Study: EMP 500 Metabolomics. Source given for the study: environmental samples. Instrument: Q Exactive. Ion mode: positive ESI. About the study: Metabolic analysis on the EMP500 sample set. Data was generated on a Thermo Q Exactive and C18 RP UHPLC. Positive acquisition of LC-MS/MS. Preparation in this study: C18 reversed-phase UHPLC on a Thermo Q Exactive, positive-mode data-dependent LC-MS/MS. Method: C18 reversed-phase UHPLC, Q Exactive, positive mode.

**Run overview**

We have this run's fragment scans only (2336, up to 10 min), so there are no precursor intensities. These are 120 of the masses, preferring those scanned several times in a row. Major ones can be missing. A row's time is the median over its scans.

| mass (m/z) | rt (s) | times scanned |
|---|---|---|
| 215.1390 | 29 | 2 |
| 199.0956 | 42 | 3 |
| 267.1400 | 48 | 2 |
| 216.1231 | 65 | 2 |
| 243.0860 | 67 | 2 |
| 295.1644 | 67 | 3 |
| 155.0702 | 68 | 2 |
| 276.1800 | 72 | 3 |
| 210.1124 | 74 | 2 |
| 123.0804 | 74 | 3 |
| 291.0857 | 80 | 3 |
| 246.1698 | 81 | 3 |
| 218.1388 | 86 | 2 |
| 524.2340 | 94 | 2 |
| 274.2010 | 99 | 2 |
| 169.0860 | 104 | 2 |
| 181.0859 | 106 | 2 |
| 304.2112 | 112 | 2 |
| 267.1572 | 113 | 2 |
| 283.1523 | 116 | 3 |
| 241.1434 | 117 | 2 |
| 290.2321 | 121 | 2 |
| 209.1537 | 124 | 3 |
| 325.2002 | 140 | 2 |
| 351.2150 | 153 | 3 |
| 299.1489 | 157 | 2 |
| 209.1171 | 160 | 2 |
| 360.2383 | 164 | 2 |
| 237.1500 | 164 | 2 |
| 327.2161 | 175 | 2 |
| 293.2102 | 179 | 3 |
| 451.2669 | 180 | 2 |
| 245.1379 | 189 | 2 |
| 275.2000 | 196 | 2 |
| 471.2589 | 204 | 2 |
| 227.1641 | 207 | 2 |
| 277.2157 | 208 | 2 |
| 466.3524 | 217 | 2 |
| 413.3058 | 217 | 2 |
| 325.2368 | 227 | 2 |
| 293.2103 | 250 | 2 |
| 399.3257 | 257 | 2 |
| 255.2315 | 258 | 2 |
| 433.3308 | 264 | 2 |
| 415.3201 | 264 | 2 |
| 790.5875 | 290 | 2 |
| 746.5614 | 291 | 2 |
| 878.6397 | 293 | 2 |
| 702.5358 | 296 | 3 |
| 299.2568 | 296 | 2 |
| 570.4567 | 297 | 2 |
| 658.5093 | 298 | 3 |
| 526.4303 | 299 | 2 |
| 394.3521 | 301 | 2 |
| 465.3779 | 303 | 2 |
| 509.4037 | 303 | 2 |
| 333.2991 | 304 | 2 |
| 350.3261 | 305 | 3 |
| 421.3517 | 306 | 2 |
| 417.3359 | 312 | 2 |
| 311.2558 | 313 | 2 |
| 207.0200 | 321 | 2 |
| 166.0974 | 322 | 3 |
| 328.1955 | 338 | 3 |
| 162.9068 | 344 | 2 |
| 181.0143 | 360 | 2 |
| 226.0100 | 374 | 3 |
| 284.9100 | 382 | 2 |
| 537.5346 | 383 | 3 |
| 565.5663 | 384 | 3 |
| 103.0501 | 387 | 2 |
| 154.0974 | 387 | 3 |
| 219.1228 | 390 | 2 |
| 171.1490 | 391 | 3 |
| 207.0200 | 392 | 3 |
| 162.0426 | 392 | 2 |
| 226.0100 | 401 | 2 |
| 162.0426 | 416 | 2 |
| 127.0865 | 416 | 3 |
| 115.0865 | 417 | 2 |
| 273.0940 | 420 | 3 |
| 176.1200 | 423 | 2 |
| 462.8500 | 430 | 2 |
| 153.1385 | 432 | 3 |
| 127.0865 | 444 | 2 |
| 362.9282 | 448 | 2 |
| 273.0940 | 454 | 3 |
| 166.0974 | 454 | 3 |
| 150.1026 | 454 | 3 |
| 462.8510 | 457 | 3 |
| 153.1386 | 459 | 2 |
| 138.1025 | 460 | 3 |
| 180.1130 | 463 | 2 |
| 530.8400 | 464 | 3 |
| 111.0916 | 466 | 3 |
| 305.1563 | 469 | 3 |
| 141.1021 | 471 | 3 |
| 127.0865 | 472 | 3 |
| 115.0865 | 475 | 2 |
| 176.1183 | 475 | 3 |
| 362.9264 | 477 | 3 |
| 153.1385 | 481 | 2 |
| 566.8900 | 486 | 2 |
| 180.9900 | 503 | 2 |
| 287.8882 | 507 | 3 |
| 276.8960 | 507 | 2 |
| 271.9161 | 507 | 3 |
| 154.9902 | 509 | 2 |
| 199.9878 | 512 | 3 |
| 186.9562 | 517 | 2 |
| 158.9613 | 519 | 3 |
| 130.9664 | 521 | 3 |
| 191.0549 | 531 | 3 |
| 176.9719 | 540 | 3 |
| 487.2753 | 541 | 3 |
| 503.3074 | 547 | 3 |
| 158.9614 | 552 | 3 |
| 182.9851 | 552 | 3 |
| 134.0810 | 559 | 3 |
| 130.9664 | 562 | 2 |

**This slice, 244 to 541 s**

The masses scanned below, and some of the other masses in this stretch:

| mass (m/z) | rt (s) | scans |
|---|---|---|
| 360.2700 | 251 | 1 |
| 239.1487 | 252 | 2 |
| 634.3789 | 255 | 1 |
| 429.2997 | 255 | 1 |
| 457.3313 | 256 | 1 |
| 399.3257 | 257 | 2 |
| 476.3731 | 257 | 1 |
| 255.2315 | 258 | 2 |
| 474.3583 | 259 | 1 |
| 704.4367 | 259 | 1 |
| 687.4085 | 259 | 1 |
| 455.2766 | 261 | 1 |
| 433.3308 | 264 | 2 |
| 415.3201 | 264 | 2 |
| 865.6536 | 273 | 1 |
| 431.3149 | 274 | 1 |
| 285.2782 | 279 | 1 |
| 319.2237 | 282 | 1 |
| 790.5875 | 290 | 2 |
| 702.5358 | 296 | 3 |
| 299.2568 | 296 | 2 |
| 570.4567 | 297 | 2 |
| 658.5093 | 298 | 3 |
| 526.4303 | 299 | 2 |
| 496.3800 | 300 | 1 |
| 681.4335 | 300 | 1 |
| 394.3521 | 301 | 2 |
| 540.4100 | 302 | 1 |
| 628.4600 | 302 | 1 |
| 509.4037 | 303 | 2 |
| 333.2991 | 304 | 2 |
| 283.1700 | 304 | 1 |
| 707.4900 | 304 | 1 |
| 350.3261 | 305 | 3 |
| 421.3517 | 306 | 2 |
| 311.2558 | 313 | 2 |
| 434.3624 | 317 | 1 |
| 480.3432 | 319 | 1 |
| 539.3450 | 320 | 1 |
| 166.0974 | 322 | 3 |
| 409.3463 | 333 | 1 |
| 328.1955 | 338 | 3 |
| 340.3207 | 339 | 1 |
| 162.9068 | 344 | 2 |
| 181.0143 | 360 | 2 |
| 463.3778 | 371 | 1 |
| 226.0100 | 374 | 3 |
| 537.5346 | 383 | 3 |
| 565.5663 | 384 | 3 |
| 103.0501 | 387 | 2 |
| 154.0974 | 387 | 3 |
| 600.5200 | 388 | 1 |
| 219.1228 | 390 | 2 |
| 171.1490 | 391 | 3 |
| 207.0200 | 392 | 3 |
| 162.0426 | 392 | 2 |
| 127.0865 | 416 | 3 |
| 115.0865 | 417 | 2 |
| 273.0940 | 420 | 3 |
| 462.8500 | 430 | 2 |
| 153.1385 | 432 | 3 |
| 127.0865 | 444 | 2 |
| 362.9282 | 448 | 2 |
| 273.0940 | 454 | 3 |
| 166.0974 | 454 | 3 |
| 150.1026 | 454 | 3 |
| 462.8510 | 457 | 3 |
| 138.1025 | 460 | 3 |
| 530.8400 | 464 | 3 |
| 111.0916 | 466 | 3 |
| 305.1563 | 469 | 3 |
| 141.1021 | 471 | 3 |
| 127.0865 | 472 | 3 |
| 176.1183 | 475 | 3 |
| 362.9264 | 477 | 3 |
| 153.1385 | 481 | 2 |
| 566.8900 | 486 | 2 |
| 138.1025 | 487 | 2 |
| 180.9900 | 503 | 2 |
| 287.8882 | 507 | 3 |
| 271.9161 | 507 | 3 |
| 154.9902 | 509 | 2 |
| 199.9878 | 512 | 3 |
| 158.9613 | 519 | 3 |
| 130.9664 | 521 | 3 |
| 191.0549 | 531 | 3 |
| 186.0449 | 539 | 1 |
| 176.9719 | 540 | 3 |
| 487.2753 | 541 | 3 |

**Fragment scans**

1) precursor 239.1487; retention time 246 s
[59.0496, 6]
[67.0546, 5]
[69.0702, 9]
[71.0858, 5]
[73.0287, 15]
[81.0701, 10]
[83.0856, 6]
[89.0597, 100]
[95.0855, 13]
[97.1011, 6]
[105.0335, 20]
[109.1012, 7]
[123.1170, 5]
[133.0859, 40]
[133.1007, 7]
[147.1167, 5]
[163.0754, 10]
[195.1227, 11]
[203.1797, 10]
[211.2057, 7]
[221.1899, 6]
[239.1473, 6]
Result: [M+H]+ of C10H22O6; best candidate, uncertain: pentaethylene glycol, OCCOCCOCCOCCOCCO. Class: Organooxygen compounds.
Ranked candidates for C10H22O6 [M+H]+:
pentaethylene glycol, OCCOCCOCCOCCOCCO (0.62)
none of these (0.38)
Peaks:
239.1473 precursor
195.1227 C8H19O5+ loss of C2H4O
133.0859 C6H13O3+
123.1170 C9H15+
109.1012 C8H13+
105.0335 C7H5O+
97.1011 C7H13+
95.0855 C7H11+
89.0597 C4H9O2+
83.0856 C6H11+
81.0701 C6H9+
73.0287 C3H5O2+
71.0858 C5H11+
69.0702 C5H9+
67.0546 C5H7+
59.0496 C3H7O+

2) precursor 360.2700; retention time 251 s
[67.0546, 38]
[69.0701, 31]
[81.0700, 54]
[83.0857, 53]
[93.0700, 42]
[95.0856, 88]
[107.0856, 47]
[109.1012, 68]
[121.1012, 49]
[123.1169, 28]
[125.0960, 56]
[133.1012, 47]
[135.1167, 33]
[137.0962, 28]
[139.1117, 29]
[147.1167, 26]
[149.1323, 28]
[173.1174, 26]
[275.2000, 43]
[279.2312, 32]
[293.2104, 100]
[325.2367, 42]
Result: Best ion formula, uncertain: C26H34N+. This ion alone may not settle the call.
Peaks:
149.1323 C11H17+
147.1167 C11H15+
135.1167 C10H15+
133.1012 C10H13+
123.1169 C9H15+
121.1012 C9H13+
109.1012 C8H13+
107.0856 C8H11+
95.0856 C7H11+
93.0700 C7H9+
83.0857 C6H11+
81.0700 C6H9+
69.0701 C5H9+
67.0546 C5H7+

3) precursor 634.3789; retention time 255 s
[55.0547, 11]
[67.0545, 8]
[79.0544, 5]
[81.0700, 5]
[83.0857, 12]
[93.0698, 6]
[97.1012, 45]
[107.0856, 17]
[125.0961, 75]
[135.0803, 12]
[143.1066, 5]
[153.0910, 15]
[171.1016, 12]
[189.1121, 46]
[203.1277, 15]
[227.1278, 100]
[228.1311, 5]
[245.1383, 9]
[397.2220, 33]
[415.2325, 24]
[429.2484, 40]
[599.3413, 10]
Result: C31H56NO12+; most likely C31H52O12 as [M+NH4]+. No structure assigned.
Peaks:
599.3413 C31H51O11+ loss of H2O + NH3
429.2484 C22H37O8+
415.2325 C21H35O8+
397.2220 C21H33O7+
245.1383 C12H21O5+
227.1278 C12H19O4+
203.1277 C10H19O4+
189.1121 C9H17O4+
171.1016 C9H15O3+
153.0910 C9H13O2+
143.1066 C8H15O2+
135.0803 C9H11O+
125.0961 C8H13O+
107.0856 C8H11+
97.1012 C7H13+
93.0698 C7H9+
83.0857 C6H11+
81.0700 C6H9+
79.0544 C6H7+
67.0545 C5H7+
55.0547 C4H7+

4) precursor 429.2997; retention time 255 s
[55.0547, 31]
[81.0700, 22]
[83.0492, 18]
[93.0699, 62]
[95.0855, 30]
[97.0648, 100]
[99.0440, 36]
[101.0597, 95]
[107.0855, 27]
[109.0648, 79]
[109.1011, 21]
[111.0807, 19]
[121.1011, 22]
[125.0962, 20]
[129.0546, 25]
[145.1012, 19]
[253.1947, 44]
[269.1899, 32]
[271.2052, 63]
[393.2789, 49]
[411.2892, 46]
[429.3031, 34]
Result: C27H41O4+; most likely C27H40O4 as [M+H]+. No structure assigned. Class: Steroids and steroid derivatives.
Peaks:
429.3031 precursor
411.2892 C27H39O3+ loss of H2O
393.2789 C27H37O2+ loss of 2 H2O
271.2052 C19H27O+
269.1899 C19H25O+
253.1947 C19H25+
145.1012 C11H13+
129.0546 C6H9O3+
125.0962 C8H13O+
121.1011 C9H13+
111.0807 C7H11O+
109.1011 C8H13+
109.0648 C7H9O+
107.0855 C8H11+
101.0597 C5H9O2+
99.0440 C5H7O2+
97.0648 C6H9O+
95.0855 C7H11+
93.0699 C7H9+
83.0492 C5H7O+
81.0700 C6H9+
55.0547 C4H7+

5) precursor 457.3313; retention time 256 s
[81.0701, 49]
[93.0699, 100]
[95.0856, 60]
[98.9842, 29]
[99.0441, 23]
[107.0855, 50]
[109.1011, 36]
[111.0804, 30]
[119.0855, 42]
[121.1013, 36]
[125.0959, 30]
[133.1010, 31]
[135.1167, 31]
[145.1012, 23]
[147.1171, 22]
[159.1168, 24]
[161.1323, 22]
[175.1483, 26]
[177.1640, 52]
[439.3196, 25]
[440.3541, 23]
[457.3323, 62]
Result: The ion is C29H45O4+.
Peaks:
457.3323 precursor
439.3196 C29H43O3+ loss of H2O
177.1640 C13H21+
175.1483 C13H19+
161.1323 C12H17+
159.1168 C12H15+
147.1171 C11H15+
145.1012 C11H13+
135.1167 C10H15+
133.1010 C10H13+
125.0959 C8H13O+
121.1013 C9H13+
119.0855 C9H11+
111.0804 C7H11O+
109.1011 C8H13+
107.0855 C8H11+
99.0441 C5H7O2+
95.0856 C7H11+
93.0699 C7H9+
81.0701 C6H9+

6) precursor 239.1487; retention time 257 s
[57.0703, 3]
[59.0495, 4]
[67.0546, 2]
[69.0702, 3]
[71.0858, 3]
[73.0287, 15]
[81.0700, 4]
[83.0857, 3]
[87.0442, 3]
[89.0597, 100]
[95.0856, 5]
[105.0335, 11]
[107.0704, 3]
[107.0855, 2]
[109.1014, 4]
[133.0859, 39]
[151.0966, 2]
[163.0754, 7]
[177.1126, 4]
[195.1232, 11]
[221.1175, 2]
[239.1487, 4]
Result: [M+H]+ of C10H22O6, probably pentaethylene glycol, OCCOCCOCCOCCOCCO. Class: Organooxygen compounds.
Ranked candidates for C10H22O6 [M+H]+:
pentaethylene glycol, OCCOCCOCCOCCOCCO (0.85)
none of these (0.15)
Peaks:
239.1487 precursor
195.1232 C8H19O5+ loss of C2H4O
133.0859 C6H13O3+ from *CCOCCOCCO
105.0335 C7H5O+
95.0856 C7H11+
89.0597 C4H9O2+ from *CCOCCO
73.0287 C3H5O2+
59.0495 C3H7O+

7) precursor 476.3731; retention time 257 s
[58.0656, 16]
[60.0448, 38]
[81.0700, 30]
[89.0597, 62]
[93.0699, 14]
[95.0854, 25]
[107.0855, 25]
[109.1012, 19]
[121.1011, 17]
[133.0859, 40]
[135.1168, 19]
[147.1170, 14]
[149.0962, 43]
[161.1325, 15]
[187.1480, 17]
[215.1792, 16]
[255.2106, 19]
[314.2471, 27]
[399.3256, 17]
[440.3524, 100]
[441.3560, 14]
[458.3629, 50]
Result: The ion is C29H50NO4+. Class: Steroids and steroid derivatives.
Peaks:
458.3629 C29H48NO3+ loss of H2O
440.3524 C29H46NO2+ loss of 2 H2O
399.3256 C27H43O2+ loss of C2H7NO2
314.2471 C21H32NO+
255.2106 C19H27+
215.1792 C16H23+
187.1480 C14H19+
161.1325 C12H17+
149.0962 C10H13O+
147.1170 C11H15+
135.1168 C10H15+
121.1011 C9H13+
109.1012 C8H13+
107.0855 C8H11+
95.0854 C7H11+
93.0699 C7H9+
81.0700 C6H9+
60.0448 C2H6NO+
58.0656 C3H8N+

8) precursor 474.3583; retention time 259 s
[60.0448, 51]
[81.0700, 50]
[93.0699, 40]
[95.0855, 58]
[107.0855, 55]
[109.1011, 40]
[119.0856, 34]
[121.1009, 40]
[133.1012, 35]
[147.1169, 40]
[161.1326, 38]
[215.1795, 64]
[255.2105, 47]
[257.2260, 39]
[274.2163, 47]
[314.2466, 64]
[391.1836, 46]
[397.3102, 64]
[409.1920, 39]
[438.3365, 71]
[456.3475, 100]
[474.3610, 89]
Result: The ion is C29H48NO4+.
Peaks:
474.3610 precursor
456.3475 C29H46NO3+ loss of H2O
438.3365 C29H44NO2+ loss of 2 H2O
397.3102 C27H41O2+ loss of C2H7NO2
314.2466 C21H32NO+
274.2163 C18H28NO+
257.2260 C19H29+
255.2105 C19H27+
215.1795 C16H23+
161.1326 C12H17+
147.1169 C11H15+
133.1012 C10H13+
121.1009 C9H13+
119.0856 C9H11+
109.1011 C8H13+
107.0855 C8H11+
95.0855 C7H11+
93.0699 C7H9+
81.0700 C6H9+
60.0448 C2H6NO+

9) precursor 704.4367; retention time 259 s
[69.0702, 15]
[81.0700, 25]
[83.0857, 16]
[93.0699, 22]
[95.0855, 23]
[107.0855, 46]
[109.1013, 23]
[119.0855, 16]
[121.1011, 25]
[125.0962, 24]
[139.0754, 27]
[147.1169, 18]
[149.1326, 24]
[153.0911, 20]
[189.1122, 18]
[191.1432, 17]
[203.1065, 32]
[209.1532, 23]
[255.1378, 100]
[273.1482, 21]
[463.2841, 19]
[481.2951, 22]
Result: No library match. Tentative formulas, best first: C39H62NO10+, score 0.23. Small ions: 149.1326 C11H17+, 147.1169 C11H15+, 121.1011 C9H13+, 119.0855 C9H11+, 109.1013 C8H13+, 107.0855 C8H11+, 95.0855 C7H11+, 93.0699 C7H9+, 83.0857 C6H11+, 81.0700 C6H9+, 69.0702 C5H9+.

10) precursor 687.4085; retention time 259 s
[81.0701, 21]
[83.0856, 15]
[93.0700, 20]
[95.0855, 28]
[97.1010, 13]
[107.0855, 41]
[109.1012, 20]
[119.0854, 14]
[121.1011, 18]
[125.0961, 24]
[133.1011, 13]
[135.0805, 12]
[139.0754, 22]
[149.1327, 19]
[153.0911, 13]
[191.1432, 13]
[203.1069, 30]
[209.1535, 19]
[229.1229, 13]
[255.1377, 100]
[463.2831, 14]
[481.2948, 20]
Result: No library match. Tentative formulas, best first: C39H59O10+, score 0.18; C32H64O13P+, score 0.09. Small ions: 149.1327 C11H17+, 133.1011 C10H13+, 121.1011 C9H13+, 119.0854 C9H11+, 109.1012 C8H13+, 107.0855 C8H11+, 97.1010 C7H13+, 95.0855 C7H11+, 93.0700 C7H9+, 83.0856 C6H11+, 81.0701 C6H9+.

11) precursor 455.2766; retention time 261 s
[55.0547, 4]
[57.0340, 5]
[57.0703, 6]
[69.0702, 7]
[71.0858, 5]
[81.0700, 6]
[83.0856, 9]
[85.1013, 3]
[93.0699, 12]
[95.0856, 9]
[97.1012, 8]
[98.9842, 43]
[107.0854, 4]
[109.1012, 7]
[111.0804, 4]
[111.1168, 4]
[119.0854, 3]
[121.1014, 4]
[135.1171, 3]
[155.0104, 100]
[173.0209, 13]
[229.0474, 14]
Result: The ion is C21H44O8P+. Class: Glycerophospholipids.
Peaks:
229.0474 C6H14O7P+
173.0209 C3H10O6P+
155.0104 C3H8O5P+
111.1168 C8H15+
109.1012 C8H13+
107.0854 C8H11+
98.9842 H4O4P+
97.1012 C7H13+
95.0856 C7H11+
93.0699 C7H9+
83.0856 C6H11+
81.0700 C6H9+
71.0858 C5H11+
69.0702 C5H9+
57.0703 C4H9+
57.0340 C3H5O+

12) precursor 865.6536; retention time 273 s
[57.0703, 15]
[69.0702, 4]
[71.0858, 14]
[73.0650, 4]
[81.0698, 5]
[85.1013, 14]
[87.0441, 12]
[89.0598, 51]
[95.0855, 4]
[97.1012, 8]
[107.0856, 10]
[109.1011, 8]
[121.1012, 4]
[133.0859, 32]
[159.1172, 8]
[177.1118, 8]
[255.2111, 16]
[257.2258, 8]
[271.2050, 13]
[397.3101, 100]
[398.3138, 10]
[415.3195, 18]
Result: Best ion formula, uncertain: C42H93N2O15+. This ion alone may not settle the call.
Peaks:
415.3195 C27H43O3+
397.3101 C27H41O2+
271.2050 C19H27O+
257.2258 C19H29+
255.2111 C19H27+
177.1118 C8H17O4+
159.1172 C12H15+
133.0859 C6H13O3+
121.1012 C9H13+
109.1011 C8H13+
107.0856 C8H11+
97.1012 C7H13+
95.0855 C7H11+
89.0598 C4H9O2+
87.0441 C4H7O2+
85.1013 C6H13+
81.0698 C6H9+
73.0650 C4H9O+
71.0858 C5H11+
69.0702 C5H9+
57.0703 C4H9+

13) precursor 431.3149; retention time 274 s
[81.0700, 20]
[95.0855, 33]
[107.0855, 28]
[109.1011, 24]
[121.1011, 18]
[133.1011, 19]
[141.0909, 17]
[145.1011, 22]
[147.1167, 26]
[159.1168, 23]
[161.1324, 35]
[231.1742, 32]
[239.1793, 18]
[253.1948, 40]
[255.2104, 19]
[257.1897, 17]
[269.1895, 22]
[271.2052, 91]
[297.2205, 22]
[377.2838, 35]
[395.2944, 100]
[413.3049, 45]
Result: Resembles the [M+H-2H2O]+ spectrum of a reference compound (CC(CCC(O)CCO)C1CCC2C3C(O)CC4CC(O)CCC4(C)C3CC(O)C12C, m/z 403.3207); the precursor differs by +CO. 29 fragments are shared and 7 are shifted. That gives C27H43O4+. The link is tentative.
Peaks:
413.3049 C27H41O3+ loss of H2O
395.2944 C27H39O2+ loss of 2 H2O
377.2838 C27H37O+ loss of 3 H2O
271.2052 C19H27O+
269.1895 C19H25O+
257.1897 C18H25O+
255.2104 C19H27+
253.1948 C19H25+
239.1793 C18H23+
161.1324 C12H17+
159.1168 C12H15+
147.1167 C11H15+
145.1011 C11H13+
133.1011 C10H13+
121.1011 C9H13+
109.1011 C8H13+
107.0855 C8H11+
95.0855 C7H11+

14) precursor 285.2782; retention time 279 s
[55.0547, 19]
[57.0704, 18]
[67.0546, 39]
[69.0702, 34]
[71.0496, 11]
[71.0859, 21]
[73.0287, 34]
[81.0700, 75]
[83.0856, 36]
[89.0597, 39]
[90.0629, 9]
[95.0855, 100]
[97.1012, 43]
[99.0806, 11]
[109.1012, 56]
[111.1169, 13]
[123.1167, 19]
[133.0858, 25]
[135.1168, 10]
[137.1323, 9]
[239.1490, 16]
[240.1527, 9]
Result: The ion is C18H37O2+. Class: Fatty Acyls.
Peaks:
137.1323 C10H17+
135.1168 C10H15+
123.1167 C9H15+
111.1169 C8H15+
109.1012 C8H13+
99.0806 C6H11O+
97.1012 C7H13+
95.0855 C7H11+
83.0856 C6H11+
81.0700 C6H9+
73.0287 C3H5O2+
71.0859 C5H11+
71.0496 C4H7O+
69.0702 C5H9+
67.0546 C5H7+
57.0704 C4H9+
55.0547 C4H7+

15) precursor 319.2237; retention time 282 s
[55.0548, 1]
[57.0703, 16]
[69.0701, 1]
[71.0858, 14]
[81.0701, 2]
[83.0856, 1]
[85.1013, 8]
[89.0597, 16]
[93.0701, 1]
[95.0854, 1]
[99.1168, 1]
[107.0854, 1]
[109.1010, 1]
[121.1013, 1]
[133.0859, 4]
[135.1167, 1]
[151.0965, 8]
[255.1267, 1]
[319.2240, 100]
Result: The ion is C18H32NaO3+. This ion alone may not settle the call.
Peaks:
319.2240 precursor
109.1010 C8H13+
107.0854 C8H11+
99.1168 C7H15+
95.0854 C7H11+
85.1013 C6H13+
83.0856 C6H11+
81.0701 C6H9+
71.0858 C5H11+
69.0701 C5H9+
57.0703 C4H9+

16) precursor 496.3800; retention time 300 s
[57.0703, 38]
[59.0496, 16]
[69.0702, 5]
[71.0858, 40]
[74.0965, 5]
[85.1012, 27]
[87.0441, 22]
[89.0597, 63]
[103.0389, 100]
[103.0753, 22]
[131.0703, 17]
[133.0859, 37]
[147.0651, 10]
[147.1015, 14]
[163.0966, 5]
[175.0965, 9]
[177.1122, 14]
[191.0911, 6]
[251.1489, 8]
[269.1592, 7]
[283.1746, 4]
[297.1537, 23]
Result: C25H54NO8+; most likely C25H50O8 as [M+NH4]+. No structure assigned.
Ranked candidates for C25H50O8 [M+NH4]+:
CCCCCCCCCCCCCOCCOCCOCCOCCOCCOCC(=O)O (0.36)
none of these (0.64)
Peaks:
297.1537 C12H25O8+
283.1746 C12H27O7+
269.1592 C11H25O7+
251.1489 C11H23O6+
191.0911 C8H15O5+
177.1122 C8H17O4+
175.0965 C8H15O4+
163.0966 C7H15O4+
147.1015 C7H15O3+
147.0651 C6H11O4+
133.0859 C6H13O3+
131.0703 C6H11O3+
103.0753 C5H11O2+
103.0389 C4H7O3+
89.0597 C4H9O2+
87.0441 C4H7O2+
85.1012 C6H13+
71.0858 C5H11+
69.0702 C5H9+
59.0496 C3H7O+
57.0703 C4H9+

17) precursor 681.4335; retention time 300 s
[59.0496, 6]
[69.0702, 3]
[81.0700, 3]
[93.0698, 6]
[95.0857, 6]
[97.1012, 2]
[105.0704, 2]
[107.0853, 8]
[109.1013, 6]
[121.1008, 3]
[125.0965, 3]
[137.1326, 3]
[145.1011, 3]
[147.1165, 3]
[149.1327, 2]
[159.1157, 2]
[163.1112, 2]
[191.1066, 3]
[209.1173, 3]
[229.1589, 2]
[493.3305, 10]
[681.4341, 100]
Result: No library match. Tentative formulas, best first: C41H61O8+, score 0.14. Small ions: 149.1327 C11H17+, 147.1165 C11H15+, 145.1011 C11H13+, 137.1326 C10H17+, 125.0965 C8H13O+, 121.1008 C9H13+, 109.1013 C8H13+, 107.0853 C8H11+, 105.0704 C8H9+, 97.1012 C7H13+, 95.0857 C7H11+, 93.0698 C7H9+, 81.0700 C6H9+, 69.0702 C5H9+, 59.0496 C3H7O+.

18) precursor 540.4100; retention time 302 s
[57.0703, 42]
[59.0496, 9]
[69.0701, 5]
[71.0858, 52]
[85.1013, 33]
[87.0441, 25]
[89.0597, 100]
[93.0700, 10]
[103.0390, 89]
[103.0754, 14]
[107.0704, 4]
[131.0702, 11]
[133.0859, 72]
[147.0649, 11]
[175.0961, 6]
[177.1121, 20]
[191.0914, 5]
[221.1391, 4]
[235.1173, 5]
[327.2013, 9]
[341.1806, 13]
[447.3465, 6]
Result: [M+NH4]+ of C27H54O9; a weak lead is CCCCCCCCCCCCCOCCOCCOCCOCCOCCOCCOCC(=O)O or something close to it. Class: Carboxylic acids and derivatives.
Peaks:
341.1806 C14H29O9+
327.2013 C14H31O8+
235.1173 C10H19O6+
221.1391 C10H21O5+
191.0914 C8H15O5+
177.1121 C8H17O4+
175.0961 C8H15O4+
147.0649 C6H11O4+
133.0859 C6H13O3+
131.0702 C6H11O3+
107.0704 C4H11O3+
103.0754 C5H11O2+
103.0390 C4H7O3+
93.0700 C7H9+
89.0597 C4H9O2+
87.0441 C4H7O2+
85.1013 C6H13+
71.0858 C5H11+
69.0701 C5H9+
59.0496 C3H7O+
57.0703 C4H9+

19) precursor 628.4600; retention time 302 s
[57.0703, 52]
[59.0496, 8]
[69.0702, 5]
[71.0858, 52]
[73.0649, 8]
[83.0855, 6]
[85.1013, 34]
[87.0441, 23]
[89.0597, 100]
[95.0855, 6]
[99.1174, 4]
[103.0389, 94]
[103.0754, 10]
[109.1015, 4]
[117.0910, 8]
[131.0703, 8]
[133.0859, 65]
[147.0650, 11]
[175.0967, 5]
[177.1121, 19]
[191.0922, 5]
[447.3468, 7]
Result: [M+NH4]+ of C31H62O11; a weak lead is CCCCCCCCCCCCCOCCOCCOCCOCCOCCOCCOCCOCCOCC(=O)O or something close to it. Class: Carboxylic acids and derivatives.
Peaks:
191.0922 C8H15O5+
177.1121 C8H17O4+
175.0967 C8H15O4+
147.0650 C6H11O4+
133.0859 C6H13O3+
131.0703 C6H11O3+
117.0910 C6H13O2+
109.1015 C8H13+
103.0754 C5H11O2+
103.0389 C4H7O3+
99.1174 C7H15+
95.0855 C7H11+
89.0597 C4H9O2+
87.0441 C4H7O2+
85.1013 C6H13+
83.0855 C6H11+
73.0649 C4H9O+
71.0858 C5H11+
69.0702 C5H9+
59.0496 C3H7O+
57.0703 C4H9+

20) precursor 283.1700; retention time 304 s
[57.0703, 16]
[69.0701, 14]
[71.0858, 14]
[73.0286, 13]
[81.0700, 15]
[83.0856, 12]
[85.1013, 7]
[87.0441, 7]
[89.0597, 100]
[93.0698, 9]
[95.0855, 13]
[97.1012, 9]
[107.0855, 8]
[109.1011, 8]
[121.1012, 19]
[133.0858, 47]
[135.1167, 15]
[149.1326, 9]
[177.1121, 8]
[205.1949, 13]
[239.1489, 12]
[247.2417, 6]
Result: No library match. No formula scored well. Small ions: 149.1326 C11H17+, 135.1167 C10H15+, 121.1012 C9H13+, 109.1011 C8H13+, 107.0855 C8H11+, 97.1012 C7H13+, 95.0855 C7H11+, 93.0698 C7H9+, 89.0597 C4H9O2+, 87.0441 C4H7O2+, 85.1013 C6H13+, 83.0856 C6H11+, 81.0700 C6H9+, 73.0286 C3H5O2+, 71.0858 C5H11+, 69.0701 C5H9+, 57.0703 C4H9+.

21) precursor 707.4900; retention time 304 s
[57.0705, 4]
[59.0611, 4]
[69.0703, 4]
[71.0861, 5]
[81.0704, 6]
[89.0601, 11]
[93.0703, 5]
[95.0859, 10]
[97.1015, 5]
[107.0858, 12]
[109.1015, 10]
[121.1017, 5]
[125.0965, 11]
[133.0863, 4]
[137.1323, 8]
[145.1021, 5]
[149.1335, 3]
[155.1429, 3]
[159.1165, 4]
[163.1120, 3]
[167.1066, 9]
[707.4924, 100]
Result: Best ion formula, uncertain: C35H72NaO12+. This ion alone may not settle the call.
Peaks:
707.4924 precursor
167.1066 C10H15O2+
163.1120 C11H15O+
159.1165 C12H15+
155.1429 C10H19O+
145.1021 C11H13+
137.1323 C10H17+
133.0863 C6H13O3+
125.0965 C8H13O+
121.1017 C9H13+
109.1015 C8H13+
107.0858 C8H11+
97.1015 C7H13+
95.0859 C7H11+
93.0703 C7H9+
89.0601 C4H9O2+
81.0704 C6H9+
71.0861 C5H11+
69.0703 C5H9+
57.0705 C4H9+

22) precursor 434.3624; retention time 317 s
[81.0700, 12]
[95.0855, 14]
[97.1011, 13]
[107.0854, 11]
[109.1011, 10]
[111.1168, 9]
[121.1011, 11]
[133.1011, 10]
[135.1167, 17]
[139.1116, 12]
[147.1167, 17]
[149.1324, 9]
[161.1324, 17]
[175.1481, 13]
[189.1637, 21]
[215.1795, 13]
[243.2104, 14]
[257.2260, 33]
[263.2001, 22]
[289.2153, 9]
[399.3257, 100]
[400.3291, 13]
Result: The ion is C27H48NO3+.
Peaks:
399.3257 C27H43O2+ loss of H2O + NH3
289.2153 C19H29O2+
263.2001 C17H27O2+
257.2260 C19H29+
243.2104 C18H27+
215.1795 C16H23+
189.1637 C14H21+
175.1481 C13H19+
161.1324 C12H17+
149.1324 C11H17+
147.1167 C11H15+
139.1116 C9H15O+
135.1167 C10H15+
133.1011 C10H13+
121.1011 C9H13+
111.1168 C8H15+
109.1011 C8H13+
107.0854 C8H11+
97.1011 C7H13+
95.0855 C7H11+
81.0700 C6H9+

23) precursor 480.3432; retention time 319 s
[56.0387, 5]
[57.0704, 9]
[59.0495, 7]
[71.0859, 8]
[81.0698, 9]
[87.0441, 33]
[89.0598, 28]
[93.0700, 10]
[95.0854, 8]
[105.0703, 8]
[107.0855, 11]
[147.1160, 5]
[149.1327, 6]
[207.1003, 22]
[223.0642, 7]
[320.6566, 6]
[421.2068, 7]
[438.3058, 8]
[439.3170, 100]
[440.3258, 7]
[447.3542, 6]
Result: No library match. Tentative formulas, best first: C24H51NO6P+, score 0.42; C26H46N3O5+, score 0.20. Small ions: 149.1327 C11H17+, 107.0855 C8H11+, 105.0703 C8H9+, 95.0854 C7H11+, 93.0700 C7H9+, 89.0598 C4H9O2+, 87.0441 C4H7O2+, 81.0698 C6H9+, 71.0859 C5H11+, 59.0495 C3H7O+, 57.0704 C4H9+.

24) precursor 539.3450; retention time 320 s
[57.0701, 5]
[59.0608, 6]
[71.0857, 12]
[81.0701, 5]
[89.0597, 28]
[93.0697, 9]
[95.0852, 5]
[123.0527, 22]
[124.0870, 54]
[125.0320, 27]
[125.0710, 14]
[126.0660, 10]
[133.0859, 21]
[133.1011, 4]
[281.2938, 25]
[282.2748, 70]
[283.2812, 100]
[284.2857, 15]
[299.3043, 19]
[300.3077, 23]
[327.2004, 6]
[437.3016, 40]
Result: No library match. No formula scored well. Small ions: 93.0697 C7H9+, 89.0597 C4H9O2+, 71.0857 C5H11+, 59.0608 C2H7N2+.

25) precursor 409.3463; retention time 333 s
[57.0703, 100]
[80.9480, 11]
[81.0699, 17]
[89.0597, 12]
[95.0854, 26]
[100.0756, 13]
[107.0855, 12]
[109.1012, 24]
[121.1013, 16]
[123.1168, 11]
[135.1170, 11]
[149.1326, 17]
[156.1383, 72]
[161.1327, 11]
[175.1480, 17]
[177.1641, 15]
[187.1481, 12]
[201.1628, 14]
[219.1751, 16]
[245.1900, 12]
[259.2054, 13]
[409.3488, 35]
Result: The ion is C29H45O+.
Peaks:
409.3488 precursor
259.2054 C18H27O+
245.1900 C17H25O+
219.1751 C15H23O+
201.1628 C15H21+
187.1481 C14H19+
177.1641 C13H21+
175.1480 C13H19+
161.1327 C12H17+
149.1326 C11H17+
135.1170 C10H15+
123.1168 C9H15+
121.1013 C9H13+
109.1012 C8H13+
107.0855 C8H11+
95.0854 C7H11+
81.0699 C6H9+
57.0703 C4H9+

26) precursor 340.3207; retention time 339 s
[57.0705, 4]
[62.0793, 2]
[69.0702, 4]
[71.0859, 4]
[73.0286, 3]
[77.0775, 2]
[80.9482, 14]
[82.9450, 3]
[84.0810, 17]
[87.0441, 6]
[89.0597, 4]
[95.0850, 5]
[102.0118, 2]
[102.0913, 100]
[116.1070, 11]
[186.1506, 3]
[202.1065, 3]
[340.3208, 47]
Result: The ion is C21H42NO2+.
Peaks:
340.3208 precursor
116.1070 C6H14NO+
102.0913 C5H12NO+
95.0850 C7H11+
87.0441 C4H7O2+
84.0810 C5H10N+
69.0702 C5H9+

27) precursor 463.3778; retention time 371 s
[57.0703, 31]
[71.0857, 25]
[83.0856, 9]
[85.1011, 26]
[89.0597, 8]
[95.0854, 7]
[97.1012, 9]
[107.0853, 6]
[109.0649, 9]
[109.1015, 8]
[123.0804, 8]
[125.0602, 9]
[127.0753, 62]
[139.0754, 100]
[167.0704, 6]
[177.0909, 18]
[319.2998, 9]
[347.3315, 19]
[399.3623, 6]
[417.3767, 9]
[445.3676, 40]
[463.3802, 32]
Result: The ion is C29H51O4+.
Peaks:
463.3802 precursor
445.3676 C29H49O3+ loss of H2O
399.3623 C28H47O+ loss of CH2O2 + H2O
347.3315 C24H43O+
319.2998 C22H39O+
177.0909 C11H13O2+
167.0704 C9H11O3+
139.0754 C8H11O2+
127.0753 C7H11O2+
125.0602 C7H9O2+
123.0804 C8H11O+
109.1015 C8H13+
109.0649 C7H9O+
107.0853 C8H11+
97.1012 C7H13+
95.0854 C7H11+
85.1011 C6H13+
83.0856 C6H11+
71.0857 C5H11+
57.0703 C4H9+

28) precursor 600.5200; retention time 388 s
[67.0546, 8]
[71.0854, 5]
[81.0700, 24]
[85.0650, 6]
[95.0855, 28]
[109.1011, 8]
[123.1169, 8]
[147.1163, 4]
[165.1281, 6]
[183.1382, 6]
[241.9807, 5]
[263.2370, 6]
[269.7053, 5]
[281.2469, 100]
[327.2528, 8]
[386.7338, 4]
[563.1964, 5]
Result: Ion C35H70NO6+; neutral C35H66O6, RDBE 3; structure open.
Peaks:
327.2528 C19H35O4+
281.2469 C18H33O2+
263.2370 C18H31O+
183.1382 C11H19O2+
165.1281 C11H17O+
147.1163 C11H15+
123.1169 C9H15+
109.1011 C8H13+
95.0855 C7H11+
85.0650 C5H9O+
81.0700 C6H9+
71.0854 C5H11+
67.0546 C5H7+

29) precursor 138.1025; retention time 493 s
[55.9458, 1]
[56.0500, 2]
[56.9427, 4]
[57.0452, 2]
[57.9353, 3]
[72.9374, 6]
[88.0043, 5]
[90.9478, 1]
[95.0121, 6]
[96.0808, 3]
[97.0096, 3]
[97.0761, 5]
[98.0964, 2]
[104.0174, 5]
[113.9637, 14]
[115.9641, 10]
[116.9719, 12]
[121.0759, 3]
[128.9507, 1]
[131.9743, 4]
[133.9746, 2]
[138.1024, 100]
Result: Best ion formula, uncertain: C7H12N3+.

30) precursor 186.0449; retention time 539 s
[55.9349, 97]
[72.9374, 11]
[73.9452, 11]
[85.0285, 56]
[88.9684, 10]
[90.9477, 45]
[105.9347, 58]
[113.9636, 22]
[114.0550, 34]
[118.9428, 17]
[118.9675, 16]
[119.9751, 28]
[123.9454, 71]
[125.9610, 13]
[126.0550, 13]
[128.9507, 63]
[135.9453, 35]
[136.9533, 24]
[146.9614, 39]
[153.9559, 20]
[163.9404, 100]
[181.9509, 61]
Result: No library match. No formula scored well. Small ions: 114.0550 C5H8NO2+.

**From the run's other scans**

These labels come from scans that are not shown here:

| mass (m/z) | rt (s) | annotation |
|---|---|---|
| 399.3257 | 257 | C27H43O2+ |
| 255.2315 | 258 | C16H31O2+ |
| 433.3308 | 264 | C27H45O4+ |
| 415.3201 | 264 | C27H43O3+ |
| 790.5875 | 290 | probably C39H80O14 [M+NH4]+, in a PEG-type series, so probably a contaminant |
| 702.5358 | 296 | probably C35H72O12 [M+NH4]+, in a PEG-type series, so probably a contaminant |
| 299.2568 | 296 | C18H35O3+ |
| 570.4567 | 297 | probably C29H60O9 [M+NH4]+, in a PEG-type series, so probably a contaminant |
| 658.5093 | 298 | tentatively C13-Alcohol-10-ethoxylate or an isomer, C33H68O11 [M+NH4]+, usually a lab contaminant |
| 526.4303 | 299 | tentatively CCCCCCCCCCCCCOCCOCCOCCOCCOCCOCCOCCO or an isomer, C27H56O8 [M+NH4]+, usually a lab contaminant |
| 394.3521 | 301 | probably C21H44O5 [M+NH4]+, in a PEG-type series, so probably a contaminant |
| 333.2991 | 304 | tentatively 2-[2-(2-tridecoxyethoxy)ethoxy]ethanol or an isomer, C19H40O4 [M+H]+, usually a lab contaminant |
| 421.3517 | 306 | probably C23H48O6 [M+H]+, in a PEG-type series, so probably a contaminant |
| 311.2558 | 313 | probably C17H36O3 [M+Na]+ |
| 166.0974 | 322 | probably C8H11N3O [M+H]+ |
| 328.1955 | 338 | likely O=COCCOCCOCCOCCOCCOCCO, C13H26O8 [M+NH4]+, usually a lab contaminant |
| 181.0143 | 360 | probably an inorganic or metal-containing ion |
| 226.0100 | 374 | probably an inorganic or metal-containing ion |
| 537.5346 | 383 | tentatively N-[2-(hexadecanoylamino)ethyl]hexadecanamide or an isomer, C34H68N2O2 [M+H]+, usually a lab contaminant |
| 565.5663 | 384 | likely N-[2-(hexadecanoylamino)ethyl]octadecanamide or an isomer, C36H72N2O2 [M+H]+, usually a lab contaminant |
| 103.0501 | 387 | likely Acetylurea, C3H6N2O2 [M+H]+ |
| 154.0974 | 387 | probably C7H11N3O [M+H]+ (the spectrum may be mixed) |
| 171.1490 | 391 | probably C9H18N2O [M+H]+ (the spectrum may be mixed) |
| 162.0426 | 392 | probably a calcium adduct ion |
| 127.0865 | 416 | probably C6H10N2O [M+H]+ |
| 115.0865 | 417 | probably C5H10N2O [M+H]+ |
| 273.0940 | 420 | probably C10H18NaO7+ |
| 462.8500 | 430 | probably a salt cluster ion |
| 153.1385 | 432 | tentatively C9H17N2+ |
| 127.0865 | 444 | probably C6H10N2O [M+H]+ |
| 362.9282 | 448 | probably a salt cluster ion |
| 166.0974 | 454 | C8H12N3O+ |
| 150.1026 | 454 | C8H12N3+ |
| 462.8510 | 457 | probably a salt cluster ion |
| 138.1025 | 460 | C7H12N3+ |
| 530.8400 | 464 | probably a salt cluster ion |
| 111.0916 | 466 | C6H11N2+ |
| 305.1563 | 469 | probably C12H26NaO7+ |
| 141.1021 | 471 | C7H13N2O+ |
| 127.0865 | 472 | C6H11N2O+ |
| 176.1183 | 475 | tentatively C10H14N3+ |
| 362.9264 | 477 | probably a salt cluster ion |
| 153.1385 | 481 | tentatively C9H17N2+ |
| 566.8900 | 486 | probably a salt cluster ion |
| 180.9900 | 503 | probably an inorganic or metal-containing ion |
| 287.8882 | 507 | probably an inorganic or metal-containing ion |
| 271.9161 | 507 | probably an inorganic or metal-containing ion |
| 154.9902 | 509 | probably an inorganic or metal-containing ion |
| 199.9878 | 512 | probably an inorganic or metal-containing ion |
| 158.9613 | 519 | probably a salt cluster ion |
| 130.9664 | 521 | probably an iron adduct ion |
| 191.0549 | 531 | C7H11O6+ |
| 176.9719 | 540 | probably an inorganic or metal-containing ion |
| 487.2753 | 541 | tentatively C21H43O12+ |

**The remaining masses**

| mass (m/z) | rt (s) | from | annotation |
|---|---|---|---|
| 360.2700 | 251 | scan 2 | tentatively C26H34N+ |
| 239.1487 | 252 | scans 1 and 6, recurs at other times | likely pentaethylene glycol, C10H22O6 [M+H]+, usually a lab contaminant (perhaps background, or a peak's tail) |
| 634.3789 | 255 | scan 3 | probably C31H52O12 [M+NH4]+ |
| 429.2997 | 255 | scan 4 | probably C27H40O4 [M+H]+ |
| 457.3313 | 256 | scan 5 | C29H45O4+ |
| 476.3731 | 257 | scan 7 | C29H50NO4+ |
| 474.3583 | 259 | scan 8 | C29H48NO4+ |
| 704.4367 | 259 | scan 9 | unknown |
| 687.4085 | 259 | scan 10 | unknown |
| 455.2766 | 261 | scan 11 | C21H44O8P+ |
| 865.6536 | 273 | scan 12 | tentatively C42H93N2O15+ |
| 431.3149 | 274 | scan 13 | C27H43O4+ |
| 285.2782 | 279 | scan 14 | C18H37O2+ |
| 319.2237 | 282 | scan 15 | probably C18H32NaO3+ |
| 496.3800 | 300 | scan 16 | probably C25H50O8 [M+NH4]+ |
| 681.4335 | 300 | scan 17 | unknown |
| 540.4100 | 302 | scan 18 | tentatively CCCCCCCCCCCCCOCCOCCOCCOCCOCCOCCOCC(=O)O or an isomer, C27H54O9 [M+NH4]+, usually a lab contaminant |
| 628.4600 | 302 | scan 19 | tentatively CCCCCCCCCCCCCOCCOCCOCCOCCOCCOCCOCCOCCOCC(=O)O or an isomer, C31H62O11 [M+NH4]+, usually a lab contaminant |
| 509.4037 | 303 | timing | probably [M+H]+ of the molecule that gives 526.4303 (tentatively CCCCCCCCCCCCCOCCOCCOCCOCCOCCOCCOCCO or an isomer), usually a lab contaminant |
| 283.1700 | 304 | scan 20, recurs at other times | unknown (perhaps background, or a peak's tail) |
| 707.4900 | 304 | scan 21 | tentatively C35H72NaO12+ |
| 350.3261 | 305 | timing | probably [M+NH4]+ of the molecule that gives 333.2991 (tentatively 2-[2-(2-tridecoxyethoxy)ethoxy]ethanol or an isomer), usually a lab contaminant |
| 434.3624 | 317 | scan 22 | C27H48NO3+ |
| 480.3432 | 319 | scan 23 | unknown |
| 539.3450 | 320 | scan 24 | unknown |
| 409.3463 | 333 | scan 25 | C29H45O+ |
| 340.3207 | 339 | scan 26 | C21H42NO2+ |
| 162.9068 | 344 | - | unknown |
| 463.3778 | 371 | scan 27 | C29H51O4+ |
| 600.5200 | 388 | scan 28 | C35H70NO6+ |
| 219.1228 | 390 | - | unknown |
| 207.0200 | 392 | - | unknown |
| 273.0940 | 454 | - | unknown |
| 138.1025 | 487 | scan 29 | tentatively C7H12N3+ |
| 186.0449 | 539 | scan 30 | unknown |

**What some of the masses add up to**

- At 299 s, 2 masses probably come from one molecule, tentatively CCCCCCCCCCCCCOCCOCCOCCOCCOCCOCCOCCO or an isomer (C27H56O8), usually a lab contaminant: 526.4303 [M+NH4]+ and 509.4037 [M+H]+.
- At 304 s, 2 masses probably come from one molecule, tentatively 2-[2-(2-tridecoxyethoxy)ethoxy]ethanol or an isomer (C19H40O4), usually a lab contaminant: 333.2991 [M+H]+ and 350.3261 [M+NH4]+.